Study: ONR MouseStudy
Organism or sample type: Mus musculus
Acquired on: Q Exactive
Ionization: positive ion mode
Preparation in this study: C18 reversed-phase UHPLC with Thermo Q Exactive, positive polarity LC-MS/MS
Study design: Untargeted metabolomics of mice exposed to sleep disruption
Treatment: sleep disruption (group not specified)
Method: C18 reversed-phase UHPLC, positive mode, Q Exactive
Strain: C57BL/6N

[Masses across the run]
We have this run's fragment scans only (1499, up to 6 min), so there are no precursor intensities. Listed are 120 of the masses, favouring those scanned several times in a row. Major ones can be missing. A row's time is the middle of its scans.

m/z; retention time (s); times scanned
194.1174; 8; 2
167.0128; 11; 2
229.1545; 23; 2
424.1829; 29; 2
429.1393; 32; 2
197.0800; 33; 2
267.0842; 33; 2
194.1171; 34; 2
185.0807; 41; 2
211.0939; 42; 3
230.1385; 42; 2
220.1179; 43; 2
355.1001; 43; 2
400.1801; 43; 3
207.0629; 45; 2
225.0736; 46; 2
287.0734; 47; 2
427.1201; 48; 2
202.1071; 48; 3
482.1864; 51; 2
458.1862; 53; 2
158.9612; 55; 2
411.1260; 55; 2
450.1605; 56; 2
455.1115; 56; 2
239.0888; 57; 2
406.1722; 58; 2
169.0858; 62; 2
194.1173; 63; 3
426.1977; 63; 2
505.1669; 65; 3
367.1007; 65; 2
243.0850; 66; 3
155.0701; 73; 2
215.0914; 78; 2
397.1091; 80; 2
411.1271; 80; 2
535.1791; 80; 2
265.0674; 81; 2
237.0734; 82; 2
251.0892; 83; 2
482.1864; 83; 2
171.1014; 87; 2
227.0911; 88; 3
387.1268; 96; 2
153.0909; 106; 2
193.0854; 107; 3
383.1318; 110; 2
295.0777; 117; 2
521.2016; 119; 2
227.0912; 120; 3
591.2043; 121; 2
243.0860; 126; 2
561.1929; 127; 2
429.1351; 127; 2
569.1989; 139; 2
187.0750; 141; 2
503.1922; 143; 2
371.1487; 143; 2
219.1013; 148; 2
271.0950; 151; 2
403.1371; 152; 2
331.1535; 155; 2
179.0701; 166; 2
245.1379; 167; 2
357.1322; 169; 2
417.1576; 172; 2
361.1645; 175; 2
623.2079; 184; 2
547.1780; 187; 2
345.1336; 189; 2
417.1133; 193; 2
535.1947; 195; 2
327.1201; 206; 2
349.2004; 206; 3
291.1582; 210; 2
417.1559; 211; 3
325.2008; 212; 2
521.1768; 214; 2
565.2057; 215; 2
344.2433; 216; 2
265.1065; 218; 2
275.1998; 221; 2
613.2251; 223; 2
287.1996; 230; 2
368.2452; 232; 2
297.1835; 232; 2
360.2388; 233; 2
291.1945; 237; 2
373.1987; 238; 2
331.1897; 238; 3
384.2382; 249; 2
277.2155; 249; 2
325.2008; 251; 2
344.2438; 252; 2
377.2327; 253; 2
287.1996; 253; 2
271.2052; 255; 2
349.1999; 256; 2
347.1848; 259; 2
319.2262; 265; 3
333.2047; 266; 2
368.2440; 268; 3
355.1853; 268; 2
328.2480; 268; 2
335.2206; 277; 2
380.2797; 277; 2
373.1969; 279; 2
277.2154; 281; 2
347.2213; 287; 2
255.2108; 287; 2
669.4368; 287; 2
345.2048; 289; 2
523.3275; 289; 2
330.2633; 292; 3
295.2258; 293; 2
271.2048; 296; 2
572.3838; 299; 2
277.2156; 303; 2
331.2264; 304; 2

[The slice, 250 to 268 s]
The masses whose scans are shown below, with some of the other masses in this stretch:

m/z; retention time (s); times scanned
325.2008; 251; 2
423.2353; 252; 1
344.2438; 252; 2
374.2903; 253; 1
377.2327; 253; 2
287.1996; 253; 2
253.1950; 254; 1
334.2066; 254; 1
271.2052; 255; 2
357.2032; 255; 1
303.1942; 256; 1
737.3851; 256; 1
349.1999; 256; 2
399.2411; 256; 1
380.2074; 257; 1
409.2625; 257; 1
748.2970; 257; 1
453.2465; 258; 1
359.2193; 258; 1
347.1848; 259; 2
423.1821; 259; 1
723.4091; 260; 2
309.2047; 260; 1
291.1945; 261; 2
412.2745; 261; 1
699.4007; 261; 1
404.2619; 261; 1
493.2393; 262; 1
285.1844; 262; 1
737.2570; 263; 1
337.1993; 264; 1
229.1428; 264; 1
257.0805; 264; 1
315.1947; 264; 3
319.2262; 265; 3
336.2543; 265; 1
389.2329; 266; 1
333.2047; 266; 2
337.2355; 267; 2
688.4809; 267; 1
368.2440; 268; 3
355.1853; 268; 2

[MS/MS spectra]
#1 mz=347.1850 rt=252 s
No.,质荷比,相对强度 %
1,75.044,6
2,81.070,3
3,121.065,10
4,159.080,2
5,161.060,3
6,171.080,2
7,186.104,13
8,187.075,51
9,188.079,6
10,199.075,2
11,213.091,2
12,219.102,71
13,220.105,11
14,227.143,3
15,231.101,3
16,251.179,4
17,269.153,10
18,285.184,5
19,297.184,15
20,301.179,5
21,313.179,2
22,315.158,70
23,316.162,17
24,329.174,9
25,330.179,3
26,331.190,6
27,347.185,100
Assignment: Ion formula C20H27O5+; adduct and structure open.
Peaks: 347.185 C20H27O5+ (precursor); 329.174 C20H25O4+; 315.158 C19H23O4+; 301.179 C19H25O3+; 285.184 C19H25O2+; 269.153 C18H21O2+; 251.179 C19H23+; 231.101 C14H15O3+; 219.102 C13H15O3+; 187.075 C12H11O2+; 186.104 C13H14O+•; 81.070 C6H9+; 75.044 C3H7O2+

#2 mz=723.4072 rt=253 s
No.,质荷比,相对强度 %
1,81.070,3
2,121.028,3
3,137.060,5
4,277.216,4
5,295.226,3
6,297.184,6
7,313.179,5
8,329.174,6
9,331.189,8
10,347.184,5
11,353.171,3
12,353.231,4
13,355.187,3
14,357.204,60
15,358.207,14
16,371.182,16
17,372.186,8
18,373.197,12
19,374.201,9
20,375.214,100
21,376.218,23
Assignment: Candidate ion formulas, none certain: C35H64O13P+, score 0.17.

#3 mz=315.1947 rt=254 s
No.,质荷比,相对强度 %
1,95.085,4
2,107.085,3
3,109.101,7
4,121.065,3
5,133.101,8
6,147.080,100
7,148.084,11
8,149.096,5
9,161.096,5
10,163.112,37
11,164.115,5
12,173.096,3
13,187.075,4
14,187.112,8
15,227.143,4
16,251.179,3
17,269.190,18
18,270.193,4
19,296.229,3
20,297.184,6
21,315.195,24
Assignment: Ion formula C20H27O3+; adduct and structure open.
Peaks: 315.195 C20H27O3+ (precursor); 297.184 C20H25O2+; 269.190 C19H25O+; 187.112 C13H15O+; 163.112 C11H15O+; 161.096 C11H13O+; 149.096 C10H13O+; 147.080 C10H11O+; 133.101 C10H13+; 109.101 C8H13+

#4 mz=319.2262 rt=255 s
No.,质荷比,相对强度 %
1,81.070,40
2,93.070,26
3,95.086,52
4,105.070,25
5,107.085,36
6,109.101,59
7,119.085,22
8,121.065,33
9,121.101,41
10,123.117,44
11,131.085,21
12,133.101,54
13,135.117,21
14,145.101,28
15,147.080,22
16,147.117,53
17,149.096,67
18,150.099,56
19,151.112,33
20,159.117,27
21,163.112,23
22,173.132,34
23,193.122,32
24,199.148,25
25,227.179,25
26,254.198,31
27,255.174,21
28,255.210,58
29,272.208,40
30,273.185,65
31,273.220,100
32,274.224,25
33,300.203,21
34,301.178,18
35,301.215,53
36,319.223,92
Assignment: Likely formula C20H30O3 ([M+H]+, ion C20H31O3+).
Peaks: 319.223 C20H31O3+ (precursor); 301.215 C20H29O2+; 273.220 C19H29O+; 273.185 C18H25O2+; 255.210 C19H27+; 255.174 C18H23O+; 227.179 C17H23+; 199.148 C15H19+; 193.122 C12H17O2+; 173.132 C13H17+; 163.112 C11H15O+; 159.117 C12H15+; 151.112 C10H15O+; 149.096 C10H13O+; 147.117 C11H15+; 147.080 C10H11O+; 145.101 C11H13+; 135.117 C10H15+; 133.101 C10H13+; 131.085 C10H11+; 123.117 C9H15+; 121.101 C9H13+; 119.085 C9H11+; 109.101 C8H13+; 107.085 C8H11+; 105.070 C8H9+; 95.086 C7H11+; 93.070 C7H9+; 81.070 C6H9+

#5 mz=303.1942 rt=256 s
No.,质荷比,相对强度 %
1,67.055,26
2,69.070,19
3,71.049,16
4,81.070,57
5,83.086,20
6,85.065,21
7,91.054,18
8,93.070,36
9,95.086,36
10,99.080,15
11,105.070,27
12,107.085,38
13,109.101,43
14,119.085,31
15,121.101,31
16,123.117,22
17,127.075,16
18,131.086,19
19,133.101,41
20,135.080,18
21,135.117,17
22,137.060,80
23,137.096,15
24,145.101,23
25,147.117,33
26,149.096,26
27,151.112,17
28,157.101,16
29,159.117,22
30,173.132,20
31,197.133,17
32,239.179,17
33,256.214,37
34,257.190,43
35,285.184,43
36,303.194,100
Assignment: Ion formula C19H27O3+; adduct and structure open.
Peaks: 303.194 C19H27O3+ (precursor); 285.184 C19H25O2+; 257.190 C18H25O+; 239.179 C18H23+; 197.133 C15H17+; 173.132 C13H17+; 159.117 C12H15+; 157.101 C12H13+; 151.112 C10H15O+; 149.096 C10H13O+; 147.117 C11H15+; 145.101 C11H13+; 137.096 C9H13O+; 135.117 C10H15+; 135.080 C9H11O+; 133.101 C10H13+; 131.086 C10H11+; 127.075 C7H11O2+; 123.117 C9H15+; 121.101 C9H13+; 119.085 C9H11+; 109.101 C8H13+; 107.085 C8H11+; 105.070 C8H9+; 99.080 C6H11O+; 95.086 C7H11+; 93.070 C7H9+; 91.054 C7H7+; 85.065 C5H9O+; 83.086 C6H11+; 81.070 C6H9+; 71.049 C4H7O+; 69.070 C5H9+; 67.055 C5H7+

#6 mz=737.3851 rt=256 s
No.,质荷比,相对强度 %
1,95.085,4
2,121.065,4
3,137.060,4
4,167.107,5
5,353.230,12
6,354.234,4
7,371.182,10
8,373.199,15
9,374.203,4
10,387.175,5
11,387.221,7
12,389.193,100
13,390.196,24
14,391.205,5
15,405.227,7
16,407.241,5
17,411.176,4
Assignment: Tentative composition C40H58NaO11+. Another ion of the same compound would help confirm this.
Peaks: 411.176 C22H28NaO6+; 389.193 C20H30NaO6+; 387.221 C16H35O10+; 387.175 C29H23O+; 371.182 C20H28NaO5+; 353.230 C18H34NaO5+; 167.107 C10H15O2+

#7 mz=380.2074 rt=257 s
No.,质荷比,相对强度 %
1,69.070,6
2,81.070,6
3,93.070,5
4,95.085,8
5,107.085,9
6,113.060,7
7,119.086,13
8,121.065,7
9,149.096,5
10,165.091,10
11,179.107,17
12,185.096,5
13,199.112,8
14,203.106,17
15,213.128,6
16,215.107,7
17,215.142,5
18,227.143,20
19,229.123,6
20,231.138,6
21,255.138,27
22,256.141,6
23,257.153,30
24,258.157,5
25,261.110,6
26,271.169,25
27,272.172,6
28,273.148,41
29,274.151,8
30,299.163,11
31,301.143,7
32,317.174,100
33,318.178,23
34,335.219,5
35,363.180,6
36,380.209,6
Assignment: Likely formula C20H26O6 ([M+NH4]+, ion C20H30NO6+).
Peaks: 380.209 C20H30NO6+ (precursor); 363.180 C20H27O6+; 317.174 C19H25O4+; 301.143 C18H21O4+; 299.163 C19H23O3+; 273.148 C17H21O3+; 271.169 C18H23O2+; 257.153 C17H21O2+; 255.138 C17H19O2+; 231.138 C15H19O2+; 229.123 C15H17O2+; 227.143 C16H19O+; 215.142 C15H19O+; 215.107 C14H15O2+; 213.128 C15H17O+; 203.106 C13H15O2+; 199.112 C14H15O+; 185.096 C13H13O+; 179.107 C11H15O2+; 165.091 C10H13O2+; 149.096 C10H13O+; 119.086 C9H11+; 113.060 C6H9O2+; 107.085 C8H11+; 95.085 C7H11+; 93.070 C7H9+; 81.070 C6H9+; 69.070 C5H9+

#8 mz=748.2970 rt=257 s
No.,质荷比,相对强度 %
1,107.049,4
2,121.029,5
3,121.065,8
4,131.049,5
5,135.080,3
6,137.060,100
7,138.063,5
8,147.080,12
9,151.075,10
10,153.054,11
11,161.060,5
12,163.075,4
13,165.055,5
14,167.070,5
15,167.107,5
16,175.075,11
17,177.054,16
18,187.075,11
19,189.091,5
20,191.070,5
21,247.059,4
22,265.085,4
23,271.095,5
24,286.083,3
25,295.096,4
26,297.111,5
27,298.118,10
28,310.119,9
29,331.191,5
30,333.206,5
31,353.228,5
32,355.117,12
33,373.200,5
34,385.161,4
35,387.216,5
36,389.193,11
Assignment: Candidate ion formulas, none certain: C28H50N3O20+, score 0.13.

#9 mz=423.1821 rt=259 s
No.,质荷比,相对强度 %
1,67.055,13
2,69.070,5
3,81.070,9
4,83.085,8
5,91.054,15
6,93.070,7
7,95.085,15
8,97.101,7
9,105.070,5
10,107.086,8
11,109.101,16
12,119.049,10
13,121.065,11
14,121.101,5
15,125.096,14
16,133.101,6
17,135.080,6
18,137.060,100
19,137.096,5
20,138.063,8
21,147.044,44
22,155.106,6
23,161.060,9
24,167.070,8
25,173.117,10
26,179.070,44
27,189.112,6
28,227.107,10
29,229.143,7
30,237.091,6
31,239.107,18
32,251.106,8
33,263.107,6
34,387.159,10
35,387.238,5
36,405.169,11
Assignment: By mass alone: 173.117 C9H17O3+, 137.096 C9H13O+, 135.080 C9H11O+, 133.101 C10H13+, 125.096 C8H13O+, 109.101 C8H13+, 107.086 C8H11+, 105.070 C8H9+, 97.101 C7H13+, 95.085 C7H11+, 93.070 C7H9+, 91.054 C7H7+, 83.085 C6H11+, 81.070 C6H9+, 67.055 C5H7+. Possible markers: 91.054 (benzyl or tropylium).

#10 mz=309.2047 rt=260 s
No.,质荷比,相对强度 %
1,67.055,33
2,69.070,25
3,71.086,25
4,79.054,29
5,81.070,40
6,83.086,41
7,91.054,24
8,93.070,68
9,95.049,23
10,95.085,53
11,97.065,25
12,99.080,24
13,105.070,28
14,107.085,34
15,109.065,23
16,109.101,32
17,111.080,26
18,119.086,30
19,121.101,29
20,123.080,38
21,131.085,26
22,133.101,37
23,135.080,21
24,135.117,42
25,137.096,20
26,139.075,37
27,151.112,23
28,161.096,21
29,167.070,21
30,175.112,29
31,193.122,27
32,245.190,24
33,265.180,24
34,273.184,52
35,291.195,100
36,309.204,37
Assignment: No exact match. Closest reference: FA 18:2;O3 ([M+H-2H2O]+ 293.2111), shifted by +15.9949 (+O). Ion formula C18H29O4+. Likely change: an extra oxygen (hydroxylated or oxidized form). The formula is firmer than the structure.
Peaks: 309.204 C18H29O4+ (precursor); 291.195 C18H27O3+; 273.184 C18H25O2+; 245.190 C17H25O+; 175.112 C12H15O+; 161.096 C11H13O+; 151.112 C10H15O+; 139.075 C8H11O2+; 137.096 C9H13O+; 135.117 C10H15+; 135.080 C9H11O+; 133.101 C10H13+; 131.085 C10H11+; 123.080 C8H11O+; 121.101 C9H13+; 119.086 C9H11+; 111.080 C7H11O+; 109.101 C8H13+; 109.065 C7H9O+; 107.085 C8H11+; 105.070 C8H9+; 99.080 C6H11O+; 97.065 C6H9O+; 95.085 C7H11+; 95.049 C6H7O+; 93.070 C7H9+; 91.054 C7H7+; 83.086 C6H11+; 81.070 C6H9+; 79.054 C6H7+; 69.070 C5H9+; 67.055 C5H7+

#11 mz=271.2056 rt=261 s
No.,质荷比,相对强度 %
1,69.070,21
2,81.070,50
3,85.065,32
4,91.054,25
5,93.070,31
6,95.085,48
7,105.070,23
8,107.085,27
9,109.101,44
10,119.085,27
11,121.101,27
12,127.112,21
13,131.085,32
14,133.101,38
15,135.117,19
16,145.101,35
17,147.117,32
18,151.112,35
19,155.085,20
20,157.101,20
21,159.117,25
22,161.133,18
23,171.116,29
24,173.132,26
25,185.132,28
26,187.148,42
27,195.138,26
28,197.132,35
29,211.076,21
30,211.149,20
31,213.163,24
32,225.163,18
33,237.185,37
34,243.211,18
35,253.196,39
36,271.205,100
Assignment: Ion formula C19H27O+; adduct and structure open.
Peaks: 271.205 C19H27O+ (precursor); 253.196 C19H25+; 243.211 C18H27+; 225.163 C17H21+; 213.163 C16H21+; 211.149 C16H19+; 197.132 C15H17+; 187.148 C14H19+; 185.132 C14H17+; 173.132 C13H17+; 171.116 C13H15+; 161.133 C12H17+; 159.117 C12H15+; 157.101 C12H13+; 155.085 C12H11+; 151.112 C10H15O+; 147.117 C11H15+; 145.101 C11H13+; 135.117 C10H15+; 133.101 C10H13+; 131.085 C10H11+; 127.112 C8H15O+; 121.101 C9H13+; 119.085 C9H11+; 109.101 C8H13+; 107.085 C8H11+; 105.070 C8H9+; 95.085 C7H11+; 93.070 C7H9+; 91.054 C7H7+; 85.065 C5H9O+; 81.070 C6H9+; 69.070 C5H9+

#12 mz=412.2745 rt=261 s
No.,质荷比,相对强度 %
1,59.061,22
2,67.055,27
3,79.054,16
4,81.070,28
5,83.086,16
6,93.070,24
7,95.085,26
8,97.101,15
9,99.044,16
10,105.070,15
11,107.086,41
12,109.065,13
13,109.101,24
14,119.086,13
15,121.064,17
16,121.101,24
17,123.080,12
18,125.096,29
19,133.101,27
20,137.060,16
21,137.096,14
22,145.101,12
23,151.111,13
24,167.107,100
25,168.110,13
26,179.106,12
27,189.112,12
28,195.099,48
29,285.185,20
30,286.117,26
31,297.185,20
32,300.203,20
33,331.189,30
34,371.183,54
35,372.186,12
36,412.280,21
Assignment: By mass alone: 145.101 C11H13+, 133.101 C10H13+, 125.096 C8H13O+, 123.080 C8H11O+, 121.101 C9H13+, 119.086 C9H11+, 109.101 C8H13+, 109.065 C7H9O+, 107.086 C8H11+, 105.070 C8H9+, 99.044 C5H7O2+, 97.101 C7H13+, 95.085 C7H11+, 93.070 C7H9+, 83.086 C6H11+, 81.070 C6H9+, 79.054 C6H7+, 67.055 C5H7+, 59.061 C2H7N2+.

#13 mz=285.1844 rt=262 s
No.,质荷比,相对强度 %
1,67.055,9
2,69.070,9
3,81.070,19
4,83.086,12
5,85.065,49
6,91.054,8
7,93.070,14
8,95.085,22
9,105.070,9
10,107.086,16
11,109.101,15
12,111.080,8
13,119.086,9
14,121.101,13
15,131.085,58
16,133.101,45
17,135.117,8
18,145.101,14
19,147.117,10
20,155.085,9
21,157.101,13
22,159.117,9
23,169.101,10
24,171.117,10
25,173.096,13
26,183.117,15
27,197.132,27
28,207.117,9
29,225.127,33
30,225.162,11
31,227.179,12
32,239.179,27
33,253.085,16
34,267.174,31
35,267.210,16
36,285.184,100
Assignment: Ion formula C19H25O2+; adduct and structure open.
Peaks: 285.184 C19H25O2+ (precursor); 267.174 C19H23O+; 239.179 C18H23+; 227.179 C17H23+; 225.127 C16H17O+; 207.117 C16H15+; 197.132 C15H17+; 183.117 C14H15+; 173.096 C12H13O+; 171.117 C13H15+; 169.101 C13H13+; 159.117 C12H15+; 157.101 C12H13+; 155.085 C12H11+; 147.117 C11H15+; 145.101 C11H13+; 135.117 C10H15+; 133.101 C10H13+; 131.085 C10H11+; 121.101 C9H13+; 119.086 C9H11+; 111.080 C7H11O+; 109.101 C8H13+; 107.086 C8H11+; 105.070 C8H9+; 95.085 C7H11+; 93.070 C7H9+; 91.054 C7H7+; 85.065 C5H9O+; 83.086 C6H11+; 81.070 C6H9+; 69.070 C5H9+; 67.055 C5H7+

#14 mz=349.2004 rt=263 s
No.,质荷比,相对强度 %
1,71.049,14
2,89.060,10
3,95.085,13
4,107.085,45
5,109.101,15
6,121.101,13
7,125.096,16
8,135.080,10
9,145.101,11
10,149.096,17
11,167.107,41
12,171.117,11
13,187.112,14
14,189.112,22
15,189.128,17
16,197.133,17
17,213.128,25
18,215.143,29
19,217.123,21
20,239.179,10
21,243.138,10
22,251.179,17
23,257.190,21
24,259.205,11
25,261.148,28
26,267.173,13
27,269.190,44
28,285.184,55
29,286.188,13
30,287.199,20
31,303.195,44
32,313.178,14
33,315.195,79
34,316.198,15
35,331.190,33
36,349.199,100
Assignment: Ion formula C20H29O5+; adduct and structure open.
Peaks: 349.199 C20H29O5+ (precursor); 331.190 C20H27O4+; 303.195 C19H27O3+; 287.199 C19H27O2+; 285.184 C19H25O2+; 269.190 C19H25O+; 267.173 C19H23O+; 261.148 C16H21O3+; 259.205 C18H27O+; 257.190 C18H25O+; 251.179 C19H23+; 243.138 C16H19O2+; 239.179 C18H23+; 217.123 C14H17O2+; 215.143 C15H19O+; 213.128 C15H17O+; 197.133 C15H17+; 189.128 C13H17O+; 189.112 C9H17O4+; 187.112 C13H15O+; 171.117 C13H15+; 167.107 C10H15O2+; 149.096 C10H13O+; 145.101 C11H13+; 135.080 C9H11O+; 125.096 C8H13O+; 121.101 C9H13+; 109.101 C8H13+; 107.085 C8H11+; 95.085 C7H11+; 71.049 C4H7O+

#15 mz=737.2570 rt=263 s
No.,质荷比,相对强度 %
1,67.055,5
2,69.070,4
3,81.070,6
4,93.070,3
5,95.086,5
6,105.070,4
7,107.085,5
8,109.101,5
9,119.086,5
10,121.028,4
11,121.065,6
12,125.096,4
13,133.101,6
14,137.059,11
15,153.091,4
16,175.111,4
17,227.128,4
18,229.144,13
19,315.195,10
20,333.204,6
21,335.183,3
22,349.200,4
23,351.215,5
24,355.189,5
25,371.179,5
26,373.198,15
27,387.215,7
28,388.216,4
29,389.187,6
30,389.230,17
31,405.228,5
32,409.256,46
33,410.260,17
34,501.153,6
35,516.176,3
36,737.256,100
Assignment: Candidate ion formulas, none certain: C40H42NaO12+, score 0.09. By mass alone: 133.101 C10H13+, 125.096 C8H13O+, 119.086 C9H11+, 109.101 C8H13+, 107.085 C8H11+, 105.070 C8H9+, 95.086 C7H11+, 93.070 C7H9+, 81.070 C6H9+, 69.070 C5H9+, 67.055 C5H7+.

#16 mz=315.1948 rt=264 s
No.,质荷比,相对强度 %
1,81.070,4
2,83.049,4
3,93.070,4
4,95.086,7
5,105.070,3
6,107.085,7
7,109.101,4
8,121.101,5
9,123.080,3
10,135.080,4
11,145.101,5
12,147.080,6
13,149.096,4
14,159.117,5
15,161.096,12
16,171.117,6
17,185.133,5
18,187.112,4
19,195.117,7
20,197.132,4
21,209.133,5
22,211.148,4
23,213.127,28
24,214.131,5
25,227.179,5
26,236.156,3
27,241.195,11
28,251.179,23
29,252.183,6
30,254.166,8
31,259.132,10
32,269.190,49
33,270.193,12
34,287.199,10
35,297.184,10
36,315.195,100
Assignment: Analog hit: 7-hydroxy-1,4a-dimethyl-9-oxo-7-propan-2-yl-2,3,4,4b,5,6,10,10a-octahydrophenanthrene-1-carboxylic acid | CC(C)C1(O)C=C2C(=O)CC3C(C)(C(=O)O)CCCC3(C)C2CC1 | [M+H-H2O]+ | delta -2.0157 | -H2. That gives C20H27O3+. The scaffold is a hypothesis.
Peaks: 315.195 C20H27O3+ (precursor); 297.184 C20H25O2+; 269.190 C19H25O+; 259.132 C16H19O3+; 251.179 C19H23+; 241.195 C18H25+; 227.179 C17H23+; 213.127 C15H17O+; 211.148 C16H19+; 209.133 C16H17+; 197.132 C15H17+; 195.117 C15H15+; 187.112 C13H15O+; 185.133 C14H17+; 171.117 C13H15+; 161.096 C11H13O+; 159.117 C12H15+; 149.096 C10H13O+; 147.080 C10H11O+; 145.101 C11H13+; 123.080 C8H11O+; 121.101 C9H13+; 109.101 C8H13+; 107.085 C8H11+; 105.070 C8H9+; 95.086 C7H11+; 93.070 C7H9+; 81.070 C6H9+

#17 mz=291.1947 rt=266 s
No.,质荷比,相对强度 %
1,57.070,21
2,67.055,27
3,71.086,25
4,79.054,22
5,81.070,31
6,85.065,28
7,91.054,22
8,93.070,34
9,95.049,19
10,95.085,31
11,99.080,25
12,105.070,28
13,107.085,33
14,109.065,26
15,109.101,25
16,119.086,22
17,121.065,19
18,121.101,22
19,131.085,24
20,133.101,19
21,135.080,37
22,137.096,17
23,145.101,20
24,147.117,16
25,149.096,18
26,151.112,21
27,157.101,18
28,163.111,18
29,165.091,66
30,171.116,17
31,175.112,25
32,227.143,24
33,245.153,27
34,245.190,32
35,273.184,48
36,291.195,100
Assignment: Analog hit: FA 18:4;O | [M+H-H2O]+ | delta +15.9949 | +O. Ion formula C18H27O3+. Treat the relationship as a lead only.
Peaks: 291.195 C18H27O3+ (precursor); 273.184 C18H25O2+; 245.190 C17H25O+; 175.112 C12H15O+; 171.116 C13H15+; 165.091 C10H13O2+; 163.111 C11H15O+; 157.101 C12H13+; 151.112 C10H15O+; 149.096 C10H13O+; 147.117 C11H15+; 145.101 C11H13+; 137.096 C9H13O+; 135.080 C9H11O+; 133.101 C10H13+; 131.085 C10H11+; 121.101 C9H13+; 119.086 C9H11+; 109.101 C8H13+; 109.065 C7H9O+; 107.085 C8H11+; 105.070 C8H9+; 99.080 C6H11O+; 95.085 C7H11+; 95.049 C6H7O+; 93.070 C7H9+; 91.054 C7H7+; 85.065 C5H9O+; 81.070 C6H9+; 79.054 C6H7+; 67.055 C5H7+

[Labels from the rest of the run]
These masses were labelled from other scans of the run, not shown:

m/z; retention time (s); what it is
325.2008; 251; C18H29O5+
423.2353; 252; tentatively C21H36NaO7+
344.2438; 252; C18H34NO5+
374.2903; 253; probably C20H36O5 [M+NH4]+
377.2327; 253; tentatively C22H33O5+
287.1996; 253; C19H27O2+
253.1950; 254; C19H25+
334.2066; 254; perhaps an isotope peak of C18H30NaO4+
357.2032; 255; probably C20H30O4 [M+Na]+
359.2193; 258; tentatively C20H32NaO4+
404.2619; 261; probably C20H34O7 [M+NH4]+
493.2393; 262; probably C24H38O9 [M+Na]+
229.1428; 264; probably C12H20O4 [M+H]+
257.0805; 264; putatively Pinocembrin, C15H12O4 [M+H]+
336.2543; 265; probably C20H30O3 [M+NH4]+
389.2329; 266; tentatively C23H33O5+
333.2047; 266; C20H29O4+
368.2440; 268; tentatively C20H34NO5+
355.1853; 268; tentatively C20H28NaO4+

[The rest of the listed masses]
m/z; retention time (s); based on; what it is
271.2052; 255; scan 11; C19H27O+
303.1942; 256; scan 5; C19H27O3+
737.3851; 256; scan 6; tentatively C40H58NaO11+
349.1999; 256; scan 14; C20H29O5+
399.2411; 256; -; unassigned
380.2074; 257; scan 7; probably C20H26O6 [M+NH4]+
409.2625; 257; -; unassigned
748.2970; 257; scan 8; unassigned
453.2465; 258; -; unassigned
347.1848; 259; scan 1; C20H27O5+
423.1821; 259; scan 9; unassigned
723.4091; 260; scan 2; unassigned
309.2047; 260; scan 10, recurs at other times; C18H29O4+ (perhaps background, or a peak's tail)
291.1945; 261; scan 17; C18H27O3+
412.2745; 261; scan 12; unassigned
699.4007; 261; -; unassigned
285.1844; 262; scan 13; C19H25O2+
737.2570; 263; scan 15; unassigned
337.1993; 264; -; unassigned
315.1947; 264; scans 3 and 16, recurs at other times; C20H27O3+ (perhaps background, or a peak's tail)
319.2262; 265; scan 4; probably C20H30O3 [M+H]+
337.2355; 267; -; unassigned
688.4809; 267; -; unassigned